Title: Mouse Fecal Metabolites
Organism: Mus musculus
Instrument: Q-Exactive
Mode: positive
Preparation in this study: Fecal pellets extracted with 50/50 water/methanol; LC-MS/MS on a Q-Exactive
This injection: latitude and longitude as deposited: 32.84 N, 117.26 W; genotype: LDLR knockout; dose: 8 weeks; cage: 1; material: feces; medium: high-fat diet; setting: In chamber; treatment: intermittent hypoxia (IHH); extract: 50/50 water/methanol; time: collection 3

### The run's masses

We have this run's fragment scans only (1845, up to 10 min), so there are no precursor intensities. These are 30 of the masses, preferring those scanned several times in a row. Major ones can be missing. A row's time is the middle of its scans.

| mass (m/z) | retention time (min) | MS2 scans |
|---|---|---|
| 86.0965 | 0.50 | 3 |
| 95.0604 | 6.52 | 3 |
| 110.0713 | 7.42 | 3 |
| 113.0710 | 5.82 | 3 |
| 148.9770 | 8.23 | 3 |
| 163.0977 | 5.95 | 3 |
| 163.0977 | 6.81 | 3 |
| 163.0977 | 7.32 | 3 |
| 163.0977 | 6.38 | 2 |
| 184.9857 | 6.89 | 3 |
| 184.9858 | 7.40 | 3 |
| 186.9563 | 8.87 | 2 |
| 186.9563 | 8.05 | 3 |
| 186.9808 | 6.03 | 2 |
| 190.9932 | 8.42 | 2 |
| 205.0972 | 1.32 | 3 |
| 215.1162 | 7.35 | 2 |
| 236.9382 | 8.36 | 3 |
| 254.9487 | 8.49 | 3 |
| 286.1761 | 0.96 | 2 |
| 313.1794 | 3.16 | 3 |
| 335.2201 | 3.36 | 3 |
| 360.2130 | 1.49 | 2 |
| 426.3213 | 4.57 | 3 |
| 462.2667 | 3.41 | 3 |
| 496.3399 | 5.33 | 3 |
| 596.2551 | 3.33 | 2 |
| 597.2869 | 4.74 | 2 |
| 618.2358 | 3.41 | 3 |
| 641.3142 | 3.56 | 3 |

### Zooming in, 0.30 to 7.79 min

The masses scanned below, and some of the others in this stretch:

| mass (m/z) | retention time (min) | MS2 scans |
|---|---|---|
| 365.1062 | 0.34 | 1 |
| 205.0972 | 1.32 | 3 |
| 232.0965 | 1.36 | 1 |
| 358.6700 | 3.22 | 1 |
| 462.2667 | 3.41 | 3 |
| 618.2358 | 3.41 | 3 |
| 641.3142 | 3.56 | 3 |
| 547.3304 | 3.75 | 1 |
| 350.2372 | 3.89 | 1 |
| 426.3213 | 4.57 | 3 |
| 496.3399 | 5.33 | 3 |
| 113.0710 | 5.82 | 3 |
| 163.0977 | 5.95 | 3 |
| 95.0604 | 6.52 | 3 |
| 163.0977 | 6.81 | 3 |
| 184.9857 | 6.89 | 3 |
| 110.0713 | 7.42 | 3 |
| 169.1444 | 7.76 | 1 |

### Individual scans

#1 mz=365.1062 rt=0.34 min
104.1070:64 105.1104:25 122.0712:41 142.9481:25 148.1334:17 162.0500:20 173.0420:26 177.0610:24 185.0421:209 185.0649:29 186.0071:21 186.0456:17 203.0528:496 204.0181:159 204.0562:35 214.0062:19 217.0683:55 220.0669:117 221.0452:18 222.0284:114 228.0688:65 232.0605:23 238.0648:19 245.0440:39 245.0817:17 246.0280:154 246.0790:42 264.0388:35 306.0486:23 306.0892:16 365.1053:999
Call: Tentative composition C12H22NaO11+. Confidence 0.84.
Assigned peaks: 365.1053: precursor | 217.0683: C7H14NaO6+ | 203.0528: C6H12NaO6+ | 185.0649: C5H13O7+ | 185.0421: C6H10NaO5+ | 173.0420: C5H10NaO5+

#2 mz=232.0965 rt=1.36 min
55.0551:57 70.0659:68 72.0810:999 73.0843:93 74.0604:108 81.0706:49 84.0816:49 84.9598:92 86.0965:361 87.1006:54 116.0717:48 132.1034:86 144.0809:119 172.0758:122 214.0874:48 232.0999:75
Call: Composition C13H14NO3+; not identified further.

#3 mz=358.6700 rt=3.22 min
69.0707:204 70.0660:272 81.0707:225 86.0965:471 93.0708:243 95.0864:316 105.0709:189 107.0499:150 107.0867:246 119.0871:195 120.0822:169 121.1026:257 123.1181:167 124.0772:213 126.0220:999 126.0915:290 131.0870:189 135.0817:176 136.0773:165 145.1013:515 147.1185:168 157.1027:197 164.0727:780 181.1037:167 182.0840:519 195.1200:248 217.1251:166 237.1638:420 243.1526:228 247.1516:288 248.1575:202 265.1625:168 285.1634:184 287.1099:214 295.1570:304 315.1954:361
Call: By mass alone: 145.1013 C11H13+, 107.0867 C8H11+, 107.0499 C7H7O+, 105.0709 C8H9+, 95.0864 C7H11+, 93.0708 C7H9+, 86.0965 C5H12N+, 81.0707 C6H9+, 70.0660 C4H8N+, 69.0707 C5H9+.

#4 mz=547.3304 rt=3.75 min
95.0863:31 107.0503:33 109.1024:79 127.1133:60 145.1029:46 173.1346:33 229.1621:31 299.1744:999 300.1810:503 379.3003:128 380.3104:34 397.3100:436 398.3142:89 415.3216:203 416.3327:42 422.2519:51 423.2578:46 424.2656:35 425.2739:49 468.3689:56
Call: C32H43N4O4+; most likely C32H42N4O4 as [M+H]+. No structure assigned. A better scan would help confirm this. Confidence 0.73.
Assigned peaks: 416.3327: C30H42N+ | 379.3003: C27H39O+ | 300.1810: C13H24N4O4+• | 299.1744: C18H23N2O2+

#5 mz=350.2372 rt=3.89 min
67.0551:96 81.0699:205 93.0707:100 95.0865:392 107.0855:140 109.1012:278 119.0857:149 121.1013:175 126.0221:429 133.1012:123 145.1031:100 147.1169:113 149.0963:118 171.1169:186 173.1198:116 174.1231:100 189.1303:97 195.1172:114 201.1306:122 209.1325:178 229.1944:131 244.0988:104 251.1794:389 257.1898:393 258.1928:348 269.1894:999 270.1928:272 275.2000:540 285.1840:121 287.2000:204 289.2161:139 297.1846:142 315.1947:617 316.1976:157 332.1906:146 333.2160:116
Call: By mass alone: 171.1169 C13H15+, 147.1169 C11H15+, 133.1012 C10H13+, 121.1013 C9H13+, 119.0857 C9H11+, 109.1012 C8H13+, 107.0855 C8H11+, 95.0865 C7H11+, 93.0707 C7H9+, 81.0699 C6H9+, 67.0551 C5H7+.

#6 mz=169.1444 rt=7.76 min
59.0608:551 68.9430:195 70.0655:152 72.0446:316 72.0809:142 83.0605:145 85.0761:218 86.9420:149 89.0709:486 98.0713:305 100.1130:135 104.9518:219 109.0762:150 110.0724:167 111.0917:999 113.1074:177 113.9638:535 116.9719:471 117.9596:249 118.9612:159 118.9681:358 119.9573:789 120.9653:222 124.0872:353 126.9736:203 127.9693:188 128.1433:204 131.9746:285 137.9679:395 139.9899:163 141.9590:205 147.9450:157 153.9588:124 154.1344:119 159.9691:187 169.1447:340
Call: Composition C8H17N4+; not identified further. A better scan would help confirm this. Much of the strong signal is not assigned to this ion.

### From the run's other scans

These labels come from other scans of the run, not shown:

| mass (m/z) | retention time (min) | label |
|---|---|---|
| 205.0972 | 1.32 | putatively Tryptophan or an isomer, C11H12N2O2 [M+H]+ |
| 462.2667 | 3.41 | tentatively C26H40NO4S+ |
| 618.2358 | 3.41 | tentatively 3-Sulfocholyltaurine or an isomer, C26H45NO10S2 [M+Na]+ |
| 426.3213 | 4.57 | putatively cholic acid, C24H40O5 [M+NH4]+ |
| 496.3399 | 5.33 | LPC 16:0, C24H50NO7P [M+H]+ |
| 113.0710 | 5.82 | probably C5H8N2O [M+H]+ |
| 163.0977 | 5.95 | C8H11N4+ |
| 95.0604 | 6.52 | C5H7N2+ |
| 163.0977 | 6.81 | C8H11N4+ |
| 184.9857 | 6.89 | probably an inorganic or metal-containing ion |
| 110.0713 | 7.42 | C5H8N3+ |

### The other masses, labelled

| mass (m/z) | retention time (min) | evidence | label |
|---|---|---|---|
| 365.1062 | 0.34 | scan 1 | tentatively C12H22NaO11+ |
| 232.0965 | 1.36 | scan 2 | probably C13H14NO3+ |
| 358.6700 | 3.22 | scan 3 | unknown |
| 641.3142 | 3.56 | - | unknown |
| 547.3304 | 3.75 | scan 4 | probably C32H42N4O4 [M+H]+ |
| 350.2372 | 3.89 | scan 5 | unknown |
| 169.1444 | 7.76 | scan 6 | probably C8H17N4+ (the spectrum may be mixed) |